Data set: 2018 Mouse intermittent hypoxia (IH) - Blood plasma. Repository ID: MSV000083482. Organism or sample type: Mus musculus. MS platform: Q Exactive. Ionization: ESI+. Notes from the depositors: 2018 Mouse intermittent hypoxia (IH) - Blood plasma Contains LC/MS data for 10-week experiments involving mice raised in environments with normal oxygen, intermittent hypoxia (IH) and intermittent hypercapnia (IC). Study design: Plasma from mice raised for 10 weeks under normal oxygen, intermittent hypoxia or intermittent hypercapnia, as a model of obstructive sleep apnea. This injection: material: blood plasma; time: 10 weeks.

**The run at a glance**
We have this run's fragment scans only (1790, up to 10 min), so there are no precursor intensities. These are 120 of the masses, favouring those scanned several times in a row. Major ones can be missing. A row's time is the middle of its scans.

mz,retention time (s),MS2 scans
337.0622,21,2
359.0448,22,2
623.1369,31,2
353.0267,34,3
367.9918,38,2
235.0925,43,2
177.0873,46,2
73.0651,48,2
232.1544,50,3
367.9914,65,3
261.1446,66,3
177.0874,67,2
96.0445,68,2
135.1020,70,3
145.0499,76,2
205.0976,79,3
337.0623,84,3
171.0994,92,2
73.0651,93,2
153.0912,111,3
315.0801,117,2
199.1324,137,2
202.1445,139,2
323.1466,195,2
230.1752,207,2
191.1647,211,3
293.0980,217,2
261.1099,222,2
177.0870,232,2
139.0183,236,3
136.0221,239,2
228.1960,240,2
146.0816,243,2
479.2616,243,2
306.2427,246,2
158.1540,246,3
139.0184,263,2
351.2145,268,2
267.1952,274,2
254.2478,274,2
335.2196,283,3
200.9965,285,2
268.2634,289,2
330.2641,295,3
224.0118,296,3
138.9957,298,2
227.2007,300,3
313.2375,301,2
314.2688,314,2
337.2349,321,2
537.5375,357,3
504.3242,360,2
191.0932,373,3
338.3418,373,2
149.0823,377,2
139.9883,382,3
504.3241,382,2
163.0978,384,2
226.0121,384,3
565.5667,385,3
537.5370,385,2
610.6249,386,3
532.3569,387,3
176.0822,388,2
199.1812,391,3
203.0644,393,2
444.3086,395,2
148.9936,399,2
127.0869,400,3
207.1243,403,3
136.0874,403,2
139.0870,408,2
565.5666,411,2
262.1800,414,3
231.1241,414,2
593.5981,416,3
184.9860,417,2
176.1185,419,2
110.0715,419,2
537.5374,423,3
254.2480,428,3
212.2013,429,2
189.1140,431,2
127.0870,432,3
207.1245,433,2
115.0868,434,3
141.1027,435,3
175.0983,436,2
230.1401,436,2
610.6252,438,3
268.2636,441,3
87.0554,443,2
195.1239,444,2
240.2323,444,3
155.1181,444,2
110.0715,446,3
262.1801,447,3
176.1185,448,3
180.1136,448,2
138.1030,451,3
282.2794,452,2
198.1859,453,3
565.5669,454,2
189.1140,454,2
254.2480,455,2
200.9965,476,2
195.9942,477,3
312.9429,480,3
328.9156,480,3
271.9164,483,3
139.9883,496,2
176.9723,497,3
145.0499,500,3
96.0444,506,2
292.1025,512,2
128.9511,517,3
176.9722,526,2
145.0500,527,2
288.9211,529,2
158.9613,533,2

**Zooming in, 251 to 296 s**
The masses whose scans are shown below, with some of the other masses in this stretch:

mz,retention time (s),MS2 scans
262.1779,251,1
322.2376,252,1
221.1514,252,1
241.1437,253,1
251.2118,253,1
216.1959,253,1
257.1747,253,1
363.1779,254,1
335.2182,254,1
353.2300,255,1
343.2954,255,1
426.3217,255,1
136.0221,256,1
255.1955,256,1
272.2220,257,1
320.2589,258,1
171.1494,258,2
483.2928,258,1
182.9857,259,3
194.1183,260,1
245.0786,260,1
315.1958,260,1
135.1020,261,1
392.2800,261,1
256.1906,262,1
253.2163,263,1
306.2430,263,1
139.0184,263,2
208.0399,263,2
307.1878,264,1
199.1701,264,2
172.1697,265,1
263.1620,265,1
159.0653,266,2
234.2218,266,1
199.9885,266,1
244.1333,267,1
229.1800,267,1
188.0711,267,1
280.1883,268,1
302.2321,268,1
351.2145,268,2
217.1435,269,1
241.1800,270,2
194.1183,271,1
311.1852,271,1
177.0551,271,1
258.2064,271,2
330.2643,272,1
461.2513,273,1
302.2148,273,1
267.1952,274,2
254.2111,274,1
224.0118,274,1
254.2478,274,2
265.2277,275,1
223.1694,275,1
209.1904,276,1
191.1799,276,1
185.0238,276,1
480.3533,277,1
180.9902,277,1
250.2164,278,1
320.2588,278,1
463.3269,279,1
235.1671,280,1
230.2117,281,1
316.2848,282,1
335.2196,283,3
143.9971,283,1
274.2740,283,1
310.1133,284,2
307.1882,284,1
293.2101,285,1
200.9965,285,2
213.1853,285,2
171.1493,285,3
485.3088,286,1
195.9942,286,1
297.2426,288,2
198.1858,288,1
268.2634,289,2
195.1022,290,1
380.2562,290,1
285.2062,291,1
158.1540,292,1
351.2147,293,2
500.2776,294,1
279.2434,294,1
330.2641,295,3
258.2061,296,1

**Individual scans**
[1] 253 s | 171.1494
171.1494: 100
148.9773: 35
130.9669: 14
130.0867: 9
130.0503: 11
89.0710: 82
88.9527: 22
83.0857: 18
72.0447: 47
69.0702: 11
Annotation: The ion is C9H19N2O+.
Chance of each structure for C9H18N2O [M+H]+:
3-Cyclohexyl-1,1-dimethylurea, CN(C)C(=O)NC1CCCCC1: 0.38
not listed: 0.62
Peak formulas, by exact mass:
69.0702 C5H9+ (loss of C4H10N2O)
72.0447 C3H6NO+ (loss of C6H13N)
83.0857 C6H11+ (loss of C3H8N2O)
89.0710 C3H9N2O+ (loss of C6H10)
171.1494 C9H19N2O+ (precursor)

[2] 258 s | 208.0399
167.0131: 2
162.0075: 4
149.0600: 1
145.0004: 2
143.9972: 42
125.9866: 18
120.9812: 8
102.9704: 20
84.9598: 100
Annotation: Probably not a sample metabolite as such: calcium adduct ion, CaC7H10N3O2+.

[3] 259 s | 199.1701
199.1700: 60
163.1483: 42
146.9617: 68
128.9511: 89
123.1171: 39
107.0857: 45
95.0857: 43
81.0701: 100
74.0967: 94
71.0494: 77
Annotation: Ion C12H23O2+, likely [M+H]+ of C12H22O2; structure open.
Peak formulas, by exact mass:
71.0494 C4H7O+ (loss of C8H16O)
81.0701 C6H9+ (loss of C6H14O2)
95.0857 C7H11+ (loss of C5H12O2)
107.0857 C8H11+
123.1171 C9H15+ (loss of C3H8O2)
163.1483 C12H19+ (loss of 2 H2O)
199.1700 C12H23O2+ (precursor)

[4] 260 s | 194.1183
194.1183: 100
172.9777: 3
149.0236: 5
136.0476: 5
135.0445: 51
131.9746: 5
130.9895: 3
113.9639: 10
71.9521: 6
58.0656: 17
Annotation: The ion is C11H16NO2+.
Peak formulas, by exact mass:
58.0656 C3H8N+ (loss of C8H8O2)
135.0445 C8H7O2+ (loss of C3H9N)
194.1183 C11H16NO2+ (precursor)

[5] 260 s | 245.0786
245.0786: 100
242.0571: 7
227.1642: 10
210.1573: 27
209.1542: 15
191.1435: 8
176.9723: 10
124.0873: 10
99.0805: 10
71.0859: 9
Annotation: Tentative composition C12H14NaO4+. This scan alone may not settle the call.

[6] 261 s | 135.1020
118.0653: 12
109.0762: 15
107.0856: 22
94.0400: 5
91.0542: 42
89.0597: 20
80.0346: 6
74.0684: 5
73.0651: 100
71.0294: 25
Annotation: [M+H]+ of C6H14O3, probably 2-(2-Ethoxyethoxy)ethanol, CCOCCOCCO. Class: Organooxygen compounds. This scan alone may not settle the call.
Chance of each structure for C6H14O3 [M+H]+:
2-(2-Ethoxyethoxy)ethanol, CCOCCOCCO: 0.76
not listed: 0.24
Peak formulas, by exact mass:
73.0651 C4H9O+ (*CCOCC)
89.0597 C4H9O2+ (loss of C2H6O)

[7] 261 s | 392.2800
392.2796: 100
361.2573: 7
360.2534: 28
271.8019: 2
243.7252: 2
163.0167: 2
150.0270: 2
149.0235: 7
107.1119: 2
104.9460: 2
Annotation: Ion C23H38NO4+, likely [M+H]+ of C23H37NO4; structure open. This scan alone may not settle the call.
Chance of each structure for C23H37NO4 [M+H]+:
CCN1CC2(C)CCC(OC)C34C5CC6C(OC)CC(O)(C(CC23)C14)C5C6O: 0.28
CCN1CC2(C)CCC(O)C34C5CC6C(OC)CC(O)(C(CC23)C14)C5C6OC: 0.08
not listed: 0.64
Peak formulas, by exact mass:
149.0235 C8H5O3+
360.2534 C22H34NO3+ (loss of CH4O)
392.2796 C23H38NO4+ (precursor)

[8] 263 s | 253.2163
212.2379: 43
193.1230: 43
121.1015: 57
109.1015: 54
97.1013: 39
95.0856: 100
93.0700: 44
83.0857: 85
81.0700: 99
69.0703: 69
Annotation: The ion is C16H29O2+. Class: Fatty Acyls.
Peak formulas, by exact mass:
69.0703 C5H9+ (loss of C11H20O2)
81.0700 C6H9+ (loss of C10H20O2)
83.0857 C6H11+ (loss of C10H18O2)
93.0700 C7H9+ (loss of C9H20O2)
95.0856 C7H11+ (loss of C9H18O2)
97.1013 C7H13+ (loss of C9H16O2)
109.1015 C8H13+ (loss of C8H16O2)
121.1015 C9H13+ (loss of C7H16O2)

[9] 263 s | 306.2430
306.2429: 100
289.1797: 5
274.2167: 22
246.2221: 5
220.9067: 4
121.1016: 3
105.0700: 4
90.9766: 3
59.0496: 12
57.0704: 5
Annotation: Tentative composition C19H32NO2+.
Peak formulas, by exact mass:
57.0704 C4H9+
59.0496 C3H7O+
105.0700 C8H9+
121.1016 C9H13+ (loss of C10H19NO2)
246.2221 C17H28N+ (loss of C2H4O2)
274.2167 C18H28NO+ (loss of CH4O)
306.2429 C19H32NO2+ (precursor)

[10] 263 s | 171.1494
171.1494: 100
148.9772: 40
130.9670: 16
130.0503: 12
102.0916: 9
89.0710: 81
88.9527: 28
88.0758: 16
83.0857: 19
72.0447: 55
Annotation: The ion is C9H19N2O+.
Chance of each structure for C9H18N2O [M+H]+:
3-Cyclohexyl-1,1-dimethylurea, CN(C)C(=O)NC1CCCCC1: 0.38
not listed: 0.62
Peak formulas, by exact mass:
72.0447 C3H6NO+ (loss of C6H13N)
83.0857 C6H11+ (loss of C3H8N2O)
88.0758 C4H10NO+ (loss of C5H9N)
89.0710 C3H9N2O+ (loss of C6H10)
102.0916 C5H12NO+ (loss of C4H7N)
171.1494 C9H19N2O+ (precursor)

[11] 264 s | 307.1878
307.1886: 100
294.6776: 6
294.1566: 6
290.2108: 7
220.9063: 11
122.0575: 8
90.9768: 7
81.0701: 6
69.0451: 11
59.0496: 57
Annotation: The ion is C16H28NaO4+. Another ion of the same compound would help confirm this.
Peak formulas, by exact mass:
59.0496 C3H7O+
81.0701 C6H9+
307.1886 C16H28NaO4+ (precursor)

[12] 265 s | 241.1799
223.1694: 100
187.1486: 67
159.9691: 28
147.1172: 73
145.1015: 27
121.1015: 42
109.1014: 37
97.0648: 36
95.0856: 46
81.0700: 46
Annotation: Ion C14H25O3+, likely [M+H]+ of C14H24O3; structure open.
Peak formulas, by exact mass:
81.0700 C6H9+ (loss of C8H16O3)
95.0856 C7H11+ (loss of C7H14O3)
97.0648 C6H9O+ (loss of C8H16O2)
109.1014 C8H13+ (loss of C6H12O3)
121.1015 C9H13+ (loss of C5H12O3)
145.1015 C11H13+
147.1172 C11H15+
187.1486 C14H19+ (loss of 3 H2O)
223.1694 C14H23O2+ (loss of H2O)

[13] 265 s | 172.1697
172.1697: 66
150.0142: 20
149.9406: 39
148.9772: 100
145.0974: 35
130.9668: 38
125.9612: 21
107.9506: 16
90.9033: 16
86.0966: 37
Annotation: Ion C10H22NO+, likely [M+H]+ of C10H21NO; structure open. Some main peaks are unassigned, so the spectrum may be mixed.

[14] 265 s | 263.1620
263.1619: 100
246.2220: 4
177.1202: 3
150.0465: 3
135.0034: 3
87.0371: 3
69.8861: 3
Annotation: Elutes with scan 12, and the two masses fit one molecule, C14H24O3, as [M+H]+ there and [M+Na]+ here. So this ion is probably C14H24NaO3+.

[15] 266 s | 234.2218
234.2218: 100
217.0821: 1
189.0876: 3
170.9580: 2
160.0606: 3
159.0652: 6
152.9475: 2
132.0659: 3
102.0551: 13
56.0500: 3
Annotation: Fragments with one fitting formula: 56.0500 C3H6N+. No formula scored well. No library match.

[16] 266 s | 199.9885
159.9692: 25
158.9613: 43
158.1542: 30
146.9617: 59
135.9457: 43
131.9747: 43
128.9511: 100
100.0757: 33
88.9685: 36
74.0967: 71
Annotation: Reads as inorganic or metal-containing ion.

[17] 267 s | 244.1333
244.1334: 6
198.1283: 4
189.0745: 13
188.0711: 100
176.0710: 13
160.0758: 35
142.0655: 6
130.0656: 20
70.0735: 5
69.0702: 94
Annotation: Ion C15H18NO2+, likely [M+H]+ of C15H17NO2; structure open. Class: Indoles and derivatives.
Chance of each structure for C15H17NO2 [M+H]+:
Monaprenylindole A, CC(C)=CCc1ccc2c(CC(=O)O)c[nH]c2c1: 0.10
CC(C)=CCOC(=O)Cc1c[nH]c2ccccc12 (in silico): 0.06
not listed: 0.84
Peak formulas, by exact mass:
69.0702 C5H9+ (loss of C10H9NO2)
130.0656 C9H8N+ (loss of C6H10O2)
142.0655 C10H8N+ (loss of C5H10O2)
160.0758 C10H10NO+ (loss of C5H8O)
176.0710 C10H10NO2+ (loss of C5H8)
188.0711 C11H10NO2+ (loss of C4H8)
244.1334 C15H18NO2+ (precursor)

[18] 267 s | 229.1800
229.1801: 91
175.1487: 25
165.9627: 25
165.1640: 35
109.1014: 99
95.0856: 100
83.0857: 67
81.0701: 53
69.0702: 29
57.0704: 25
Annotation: Ion C13H25O3+, likely [M+H]+ of C13H24O3; structure open.
Chance of each structure for C13H24O3 [M+H]+:
12-keto tridecanoic acid, CC(=O)CCCCCCCCCCC(=O)O: 0.15
not listed: 0.85
Peak formulas, by exact mass:
57.0704 C4H9+ (loss of C9H16O3)
69.0702 C5H9+ (loss of C8H16O3)
81.0701 C6H9+ (loss of C7H16O3)
83.0857 C6H11+ (loss of C7H14O3)
95.0856 C7H11+ (loss of C6H14O3)
109.1014 C8H13+ (loss of C5H12O3)
165.1640 C12H21+ (loss of CH2O2 + H2O)
175.1487 C13H19+ (loss of 3 H2O)
229.1801 C13H25O3+ (precursor)

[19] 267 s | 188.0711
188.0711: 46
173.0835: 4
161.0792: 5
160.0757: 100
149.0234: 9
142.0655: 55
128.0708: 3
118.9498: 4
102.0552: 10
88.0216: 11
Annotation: The ion is C11H10NO2+.
Peak formulas, by exact mass:
142.0655 C10H8N+ (loss of CH2O2)
160.0757 C10H10NO+ (loss of CO)
188.0711 C11H10NO2+ (precursor)

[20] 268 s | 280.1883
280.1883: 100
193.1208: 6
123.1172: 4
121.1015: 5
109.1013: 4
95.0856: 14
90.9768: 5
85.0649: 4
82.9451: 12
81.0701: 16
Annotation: The ion is C14H27NNaO3+. Another ion of the same compound would help confirm this.
Peak formulas, by exact mass:
81.0701 C6H9+ (loss of C8H18NNaO3)
85.0649 C5H9O+ (loss of C9H18NNaO2)
95.0856 C7H11+ (loss of C7H16NNaO3)
109.1013 C8H13+ (loss of C6H14NNaO3)
121.1015 C9H13+
123.1172 C9H15+ (loss of C5H12NNaO3)
193.1208 C10H18NaO2+ (loss of C4H9NO)
280.1883 C14H27NNaO3+ (precursor)

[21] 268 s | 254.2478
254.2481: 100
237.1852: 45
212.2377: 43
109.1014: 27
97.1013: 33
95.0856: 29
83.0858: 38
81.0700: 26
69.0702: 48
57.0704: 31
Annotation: The ion is C16H32NO+.
Peak formulas, by exact mass:
57.0704 C4H9+ (loss of C12H23NO)
69.0702 C5H9+ (loss of C11H23NO)
81.0700 C6H9+ (loss of C10H23NO)
83.0858 C6H11+ (loss of C10H21NO)
95.0856 C7H11+ (loss of C9H21NO)
97.1013 C7H13+ (loss of C9H19NO)
109.1014 C8H13+ (loss of C8H19NO)
212.2377 C14H30N+ (loss of C2H2O)
254.2481 C16H32NO+ (precursor)

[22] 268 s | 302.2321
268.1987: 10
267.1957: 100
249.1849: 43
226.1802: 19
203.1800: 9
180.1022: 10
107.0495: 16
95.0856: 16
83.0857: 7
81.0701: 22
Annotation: Ion C16H32NO4+, likely [M+NH4]+ of C16H28O4; structure open.
Peak formulas, by exact mass:
81.0701 C6H9+
83.0857 C6H11+
95.0856 C7H11+
107.0495 C7H7O+
203.1800 C15H23+
226.1802 C13H24NO2+ (loss of C3H8O2)
249.1849 C16H25O2+ (loss of 2 H2O + NH3)
267.1957 C16H27O3+ (loss of H2O + NH3)

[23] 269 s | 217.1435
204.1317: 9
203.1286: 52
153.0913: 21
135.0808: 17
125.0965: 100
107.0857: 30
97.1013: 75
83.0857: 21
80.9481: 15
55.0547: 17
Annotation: [M+H]+ of C11H20O4; best candidate, uncertain: Dimethyl azelate, COC(=O)CCCCCCCC(=O)OC. Class: Fatty Acyls.
Chance of each structure for C11H20O4 [M+H]+:
Dimethyl azelate, COC(=O)CCCCCCCC(=O)OC: 0.69
10-Methoxy-10-oxodecanoic acid, COC(=O)CCCCCCCCC(=O)O: 0.04
not listed: 0.27
Peak formulas, by exact mass:
55.0547 C4H7+ (loss of C7H14O4)
83.0857 C6H11+ (loss of C5H10O4)
97.1013 C7H13+ (loss of C4H8O4)
107.0857 C8H11+
125.0965 C8H13O+ (loss of C3H8O3)
135.0808 C9H11O+
153.0913 C9H13O2+
203.1286 C10H19O4+ (loss of CH2)

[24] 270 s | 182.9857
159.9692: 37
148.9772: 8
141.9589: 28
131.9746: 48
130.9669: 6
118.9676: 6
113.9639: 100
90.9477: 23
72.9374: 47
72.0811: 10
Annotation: Reads as inorganic or metal-containing ion.

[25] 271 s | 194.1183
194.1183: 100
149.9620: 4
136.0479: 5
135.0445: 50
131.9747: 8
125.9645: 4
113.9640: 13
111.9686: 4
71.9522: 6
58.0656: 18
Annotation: The ion is C11H16NO2+.
Chance of each structure for C11H16NO2 [M]+:
(4-carboxyphenyl)methyl-trimethylazanium, C[N+](C)(C)Cc1ccc(C(=O)O)cc1: 0.22
(3-carboxyphenyl)methyl-trimethylazanium, C[N+](C)(C)Cc1cccc(C(=O)O)c1: 0.06
not listed: 0.72
Peak formulas, by exact mass:
58.0656 C3H8N+ (loss of C8H8O2)
135.0445 C8H7O2+ (loss of C3H9N)
194.1183 C11H16NO2+ (precursor)

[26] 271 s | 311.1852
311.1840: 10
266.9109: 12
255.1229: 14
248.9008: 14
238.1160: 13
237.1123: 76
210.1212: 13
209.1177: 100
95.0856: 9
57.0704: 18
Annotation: Tentative composition C17H27O5+.
Peak formulas, by exact mass:
57.0704 C4H9+
95.0856 C7H11+
209.1177 C12H17O3+ (loss of C5H10O2)
237.1123 C13H17O4+ (loss of C4H10O)
255.1229 C13H19O5+ (loss of C4H8)
311.1840 C17H27O5+ (precursor)

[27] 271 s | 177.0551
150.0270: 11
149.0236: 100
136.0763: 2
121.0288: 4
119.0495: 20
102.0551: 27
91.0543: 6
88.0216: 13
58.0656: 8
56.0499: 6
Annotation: The ion is C10H9O3+. Possibly formed in the source.
Peak formulas, by exact mass:
91.0543 C7H7+ (loss of C3H2O3)
119.0495 C8H7O+ (loss of C2H2O2)
149.0236 C8H5O3+ (loss of C2H4)

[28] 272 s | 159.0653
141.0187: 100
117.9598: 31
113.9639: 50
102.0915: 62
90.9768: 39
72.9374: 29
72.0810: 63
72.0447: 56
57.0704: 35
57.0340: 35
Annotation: The ion is C7H11O4+. Possibly formed in the source. Some main peaks are unassigned, so the spectrum may be mixed.

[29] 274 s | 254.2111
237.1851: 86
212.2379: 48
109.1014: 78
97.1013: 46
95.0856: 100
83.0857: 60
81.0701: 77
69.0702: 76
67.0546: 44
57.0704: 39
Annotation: The ion is C15H28NO2+.
Peak formulas, by exact mass:
57.0704 C4H9+ (loss of C11H19NO2)
67.0546 C5H7+ (loss of C10H21NO2)
69.0702 C5H9+ (loss of C10H19NO2)
81.0701 C6H9+ (loss of C9H19NO2)
83.0857 C6H11+ (loss of C9H17NO2)
95.0856 C7H11+ (loss of C8H17NO2)
97.1013 C7H13+ (loss of C8H15NO2)
109.1014 C8H13+ (loss of C7H15NO2)
237.1851 C15H25O2+ (loss of NH3)

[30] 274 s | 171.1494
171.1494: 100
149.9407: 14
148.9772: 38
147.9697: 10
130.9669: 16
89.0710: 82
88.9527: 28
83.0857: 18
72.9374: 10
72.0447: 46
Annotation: The ion is C9H19N2O+.
Chance of each structure for C9H18N2O [M+H]+:
3-Cyclohexyl-1,1-dimethylurea, CN(C)C(=O)NC1CCCCC1: 0.38
not listed: 0.62
Peak formulas, by exact mass:
72.0447 C3H6NO+ (loss of C6H13N)
83.0857 C6H11+ (loss of C3H8N2O)
89.0710 C3H9N2O+ (loss of C6H10)
171.1494 C9H19N2O+ (precursor)

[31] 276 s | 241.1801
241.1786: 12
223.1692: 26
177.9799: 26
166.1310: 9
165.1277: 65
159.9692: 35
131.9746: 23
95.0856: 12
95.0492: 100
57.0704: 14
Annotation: Ion C14H25O3+, likely [M+H]+ of C14H24O3; structure open.
Chance of each structure for C14H24O3 [M+H]+:
tetradecane-2,5,8-trione, CCCCCCC(=O)CCC(=O)CCC(C)=O: 0.26
not listed: 0.74
Peak formulas, by exact mass:
57.0704 C4H9+ (loss of C10H16O3)
95.0492 C6H7O+ (loss of C8H18O2)
95.0856 C7H11+ (loss of C7H14O3)
165.1277 C11H17O+ (loss of C3H8O2)
223.1692 C14H23O2+ (loss of H2O)
241.1786 C14H25O3+ (precursor)

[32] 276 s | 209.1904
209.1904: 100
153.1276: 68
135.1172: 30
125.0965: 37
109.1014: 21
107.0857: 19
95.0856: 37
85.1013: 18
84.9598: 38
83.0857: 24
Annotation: The ion is C14H25O+.
Peak formulas, by exact mass:
83.0857 C6H11+ (loss of C8H14O)
85.1013 C6H13+ (loss of C8H12O)
95.0856 C7H11+ (loss of C7H14O)
107.0857 C8H11+ (loss of C6H14O)
109.1014 C8H13+ (loss of C6H12O)
125.0965 C8H13O+ (loss of C6H12)
135.1172 C10H15+ (loss of C4H10O)
153.1276 C10H17O+ (loss of C4H8)
209.1904 C14H25O+ (precursor)

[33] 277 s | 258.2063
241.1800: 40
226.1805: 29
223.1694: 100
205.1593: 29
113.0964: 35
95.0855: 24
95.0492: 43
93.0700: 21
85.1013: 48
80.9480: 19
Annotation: Appears at about the same time as scan 12, and together they fit one molecule, C14H24O3, as [M+H]+ there and [M+NH4]+ here. That would make the ion C14H28NO3+.
Peak formulas, by exact mass:
85.1013 C6H13+ (loss of C8H15NO3)
93.0700 C7H9+
95.0492 C6H7O+
95.0855 C7H11+ (loss of C7H17NO3)
113.0964 C7H13O+ (loss of C7H15NO2)
205.1593 C14H21O+ (loss of 2 H2O + NH3)
223.1694 C14H23O2+ (loss of H2O + NH3)
226.1805 C13H24NO2+ (loss of CH4O)
241.1800 C14H25O3+ (loss of NH3)

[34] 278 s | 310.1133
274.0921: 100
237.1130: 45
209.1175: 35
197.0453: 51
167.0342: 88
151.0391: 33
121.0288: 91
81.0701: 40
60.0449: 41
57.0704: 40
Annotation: Ion C11H20NO9+, likely [M+H]+ of C11H19NO9; structure open.
Chance of each structure for C11H19NO9 [M+H]+:
N-acetylneuraminate, CC(=O)NC1C(O)CC(O)(C(=O)O)OC1C(O)C(O)CO: 0.10
Aceneuramic acid, CC(=O)NC(C(O)CC(=O)C(=O)O)C(O)C(O)C(O)CO: 0.05
CC(=O)NC1C(O)CC2(OC1C(O)C(O)CO)OC2(O)O: 0.04
not listed: 0.81
Peak formulas, by exact mass:
57.0704 C4H9+
60.0449 C2H6NO+
81.0701 C6H9+
121.0288 C7H5O2+
151.0391 C8H7O3+
167.0342 C8H7O4+
197.0453 C9H9O5+
274.0921 C11H16NO7+ (loss of 2 H2O)

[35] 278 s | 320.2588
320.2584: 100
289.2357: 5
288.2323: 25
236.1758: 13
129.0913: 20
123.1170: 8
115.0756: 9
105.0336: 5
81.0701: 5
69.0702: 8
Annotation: The ion is C20H34NO2+.
Peak formulas, by exact mass:
69.0702 C5H9+
81.0701 C6H9+
105.0336 C7H5O+
115.0756 C6H11O2+
123.1170 C9H15+ (loss of C11H19NO2)
129.0913 C7H13O2+ (loss of C13H21N)
288.2323 C19H30NO+ (loss of CH4O)
320.2584 C20H34NO2+ (precursor)

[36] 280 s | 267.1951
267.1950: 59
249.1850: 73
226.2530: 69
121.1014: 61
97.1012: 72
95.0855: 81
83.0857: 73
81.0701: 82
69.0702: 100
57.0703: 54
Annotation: The ion is C16H27O3+.
Peak formulas, by exact mass:
57.0703 C4H9+
69.0702 C5H9+ (loss of C11H18O3)
81.0701 C6H9+ (loss of C10H18O3)
83.0857 C6H11+ (loss of C10H16O3)
95.0855 C7H11+ (loss of C9H16O3)
97.1012 C7H13+ (loss of C9H14O3)
121.1014 C9H13+ (loss of C7H14O3)
249.1850 C16H25O2+ (loss of H2O)
267.1950 C16H27O3+ (precursor)

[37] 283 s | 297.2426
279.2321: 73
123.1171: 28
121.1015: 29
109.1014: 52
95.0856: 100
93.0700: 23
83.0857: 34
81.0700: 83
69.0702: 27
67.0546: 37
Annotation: The ion is C18H33O3+.
Peak formulas, by exact mass:
67.0546 C5H7+
69.0702 C5H9+
81.0700 C6H9+
83.0857 C6H11+
93.0700 C7H9+
95.0856 C7H11+
109.1014 C8H13+ (loss of C10H20O3)
121.1015 C9H13+ (loss of C9H20O3)
123.1171 C9H15+ (loss of C9H18O3)
279.2321 C18H31O2+ (loss of H2O)

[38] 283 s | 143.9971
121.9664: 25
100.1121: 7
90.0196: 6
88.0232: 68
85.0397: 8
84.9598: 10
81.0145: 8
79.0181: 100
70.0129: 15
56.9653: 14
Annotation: Fragments with one fitting formula: 79.0181 C5H3O+. No formula scored well. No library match.

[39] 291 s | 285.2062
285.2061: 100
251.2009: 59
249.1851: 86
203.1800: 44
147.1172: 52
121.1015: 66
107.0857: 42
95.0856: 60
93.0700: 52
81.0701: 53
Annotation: Level 3: related to the [M+H]+ ion of Nephromopsic acid, CCCCCCCCCCCCCC1OC(=O)C(C)C1C(=O)O, with -C3H6 (-42.0470 Da). Likely C16H28O4, observed as [M+H]+. The link is tentative.
Peak formulas, by exact mass:
81.0701 C6H9+
93.0700 C7H9+ (loss of C9H20O4)
95.0856 C7H11+ (loss of C9H18O4)
107.0857 C8H11+ (loss of C8H18O4)
121.1015 C9H13+ (loss of C7H16O4)
147.1172 C11H15+
203.1800 C15H23+
249.1851 C16H25O2+ (loss of 2 H2O)
285.2061 C16H29O4+ (precursor)

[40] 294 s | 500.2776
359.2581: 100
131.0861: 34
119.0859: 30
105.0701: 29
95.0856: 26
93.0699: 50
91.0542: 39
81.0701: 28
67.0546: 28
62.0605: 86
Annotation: Level 3: LPE 20:5 | C25H42NO7P | [M+H]+.
Peak formulas, by exact mass:
62.0605 C2H8NO+
67.0546 C5H7+
81.0701 C6H9+
91.0542 C7H7+
93.0699 C7H9+
95.0856 C7H11+
105.0701 C8H9+
119.0859 C9H11+
131.0861 C10H11+
359.2581 C23H35O3+ (loss of C2H8NO4P)

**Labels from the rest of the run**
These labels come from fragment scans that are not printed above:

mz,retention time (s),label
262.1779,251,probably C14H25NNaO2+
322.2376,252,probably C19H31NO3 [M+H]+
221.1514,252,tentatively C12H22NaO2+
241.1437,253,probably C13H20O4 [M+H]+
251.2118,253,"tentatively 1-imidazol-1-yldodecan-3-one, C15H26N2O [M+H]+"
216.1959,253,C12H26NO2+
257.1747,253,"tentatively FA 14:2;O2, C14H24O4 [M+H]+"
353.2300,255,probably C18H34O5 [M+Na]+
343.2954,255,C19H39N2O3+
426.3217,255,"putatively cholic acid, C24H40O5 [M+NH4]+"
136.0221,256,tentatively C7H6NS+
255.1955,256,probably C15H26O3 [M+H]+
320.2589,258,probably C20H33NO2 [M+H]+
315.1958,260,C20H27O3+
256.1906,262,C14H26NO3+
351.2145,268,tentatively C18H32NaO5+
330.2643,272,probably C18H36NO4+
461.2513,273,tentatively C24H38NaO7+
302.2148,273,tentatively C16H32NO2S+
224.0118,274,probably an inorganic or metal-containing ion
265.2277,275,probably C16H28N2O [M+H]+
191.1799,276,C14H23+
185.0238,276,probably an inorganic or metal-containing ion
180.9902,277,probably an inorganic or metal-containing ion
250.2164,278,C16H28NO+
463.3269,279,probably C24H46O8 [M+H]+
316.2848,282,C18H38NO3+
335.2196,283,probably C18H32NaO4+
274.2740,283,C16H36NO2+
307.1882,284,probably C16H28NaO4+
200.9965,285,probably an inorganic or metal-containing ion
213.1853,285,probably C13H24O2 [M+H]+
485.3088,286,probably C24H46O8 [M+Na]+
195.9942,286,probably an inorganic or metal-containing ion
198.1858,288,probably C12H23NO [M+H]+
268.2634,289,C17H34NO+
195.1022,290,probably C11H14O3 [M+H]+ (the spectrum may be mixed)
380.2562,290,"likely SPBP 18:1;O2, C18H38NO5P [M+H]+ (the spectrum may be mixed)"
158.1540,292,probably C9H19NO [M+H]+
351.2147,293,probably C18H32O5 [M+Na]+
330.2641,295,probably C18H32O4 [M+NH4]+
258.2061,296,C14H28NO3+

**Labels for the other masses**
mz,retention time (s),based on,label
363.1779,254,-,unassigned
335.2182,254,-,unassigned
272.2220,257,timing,probably [M+NH4]+ of the molecule that gives 255.1955 (C15H26O3)
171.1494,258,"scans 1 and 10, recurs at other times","C9H19N2O+ (perhaps background, or a peak's tail)"
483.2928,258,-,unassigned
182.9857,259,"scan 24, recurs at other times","probably an inorganic or metal-containing ion (perhaps background, or a peak's tail)"
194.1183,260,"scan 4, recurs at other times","C11H16NO2+ (perhaps background, or a peak's tail)"
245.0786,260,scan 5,tentatively C12H14NaO4+
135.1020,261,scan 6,"likely 2-(2-Ethoxyethoxy)ethanol, C6H14O3 [M+H]+, usually a lab contaminant"
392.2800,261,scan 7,probably C23H37NO4 [M+H]+
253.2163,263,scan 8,C16H29O2+
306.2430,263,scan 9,tentatively C19H32NO2+
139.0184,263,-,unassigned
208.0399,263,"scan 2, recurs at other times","probably a calcium adduct ion (perhaps background, or a peak's tail)"
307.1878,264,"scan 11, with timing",probably [M+Na]+ of the molecule that gives 302.2321 (C16H28O4)
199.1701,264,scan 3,probably C12H22O2 [M+H]+
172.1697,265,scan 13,probably C10H21NO [M+H]+ (the spectrum may be mixed)
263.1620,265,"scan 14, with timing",probably [M+Na]+ of the molecule that gives 241.1800 (C14H24O3)
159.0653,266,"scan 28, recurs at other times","probably C7H11O4+ (the spectrum may be mixed) (perhaps background, or a peak's tail)"
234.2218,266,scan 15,unassigned
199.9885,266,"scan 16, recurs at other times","probably an inorganic or metal-containing ion (perhaps background, or a peak's tail)"
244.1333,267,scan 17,probably C15H17NO2 [M+H]+
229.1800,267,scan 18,probably C13H24O3 [M+H]+
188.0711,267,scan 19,C11H10NO2+
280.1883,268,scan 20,probably C14H27NNaO3+
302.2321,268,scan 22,probably C16H28O4 [M+NH4]+
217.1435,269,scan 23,"tentatively Dimethyl azelate, C11H20O4 [M+H]+"
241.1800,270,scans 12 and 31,probably C14H24O3 [M+H]+
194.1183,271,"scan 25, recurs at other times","C11H16NO2+ (perhaps background, or a peak's tail)"
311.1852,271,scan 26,tentatively C17H27O5+
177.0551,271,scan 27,probably C10H9O3+
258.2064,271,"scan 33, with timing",probably [M+NH4]+ of the molecule that gives 241.1800 (C14H24O3)
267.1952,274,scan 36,C16H27O3+
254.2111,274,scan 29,C15H28NO2+
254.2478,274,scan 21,C16H32NO+
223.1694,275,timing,probably [M+H-H2O]+ of the molecule that gives 241.1800 (C14H24O3)
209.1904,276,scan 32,C14H25O+
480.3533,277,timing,probably [M+NH4]+ of the molecule that gives 463.3269 (C24H46O8)
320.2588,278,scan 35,C20H34NO2+
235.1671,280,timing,probably [M+Na]+ of the molecule that gives 213.1853 (C13H24O2)
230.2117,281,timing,probably [M+NH4]+ of the molecule that gives 213.1853 (C13H24O2)
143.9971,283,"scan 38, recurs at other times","unassigned (perhaps background, or a peak's tail)"
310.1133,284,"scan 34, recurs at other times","probably C11H19NO9 [M+H]+ (perhaps background, or a peak's tail)"
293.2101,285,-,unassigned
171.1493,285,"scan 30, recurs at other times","C9H19N2O+ (perhaps background, or a peak's tail)"
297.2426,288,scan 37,C18H33O3+
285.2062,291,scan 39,probably C16H28O4 [M+H]+
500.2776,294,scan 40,"LPE 20:5, C25H42NO7P [M+H]+"
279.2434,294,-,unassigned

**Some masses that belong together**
- At 256 s, 2 masses probably come from one molecule, C15H26O3: 255.1955 [M+H]+ and 272.2220 [M+NH4]+.
- At 268 s, 2 masses probably come from one molecule, C16H28O4: 302.2321 [M+NH4]+ and 307.1878 [M+Na]+.
- At 270 s, 4 masses probably come from one molecule, C14H24O3: 241.1800 [M+H]+, 263.1620 [M+Na]+, 258.2064 [M+NH4]+ and 223.1694 [M+H-H2O]+.
- At 279 s, 2 masses probably come from one molecule, C24H46O8: 463.3269 [M+H]+ and 480.3533 [M+NH4]+.
- At 285 s, 3 masses probably come from one molecule, C13H24O2: 213.1853 [M+H]+, 235.1671 [M+Na]+ and 230.2117 [M+NH4]+.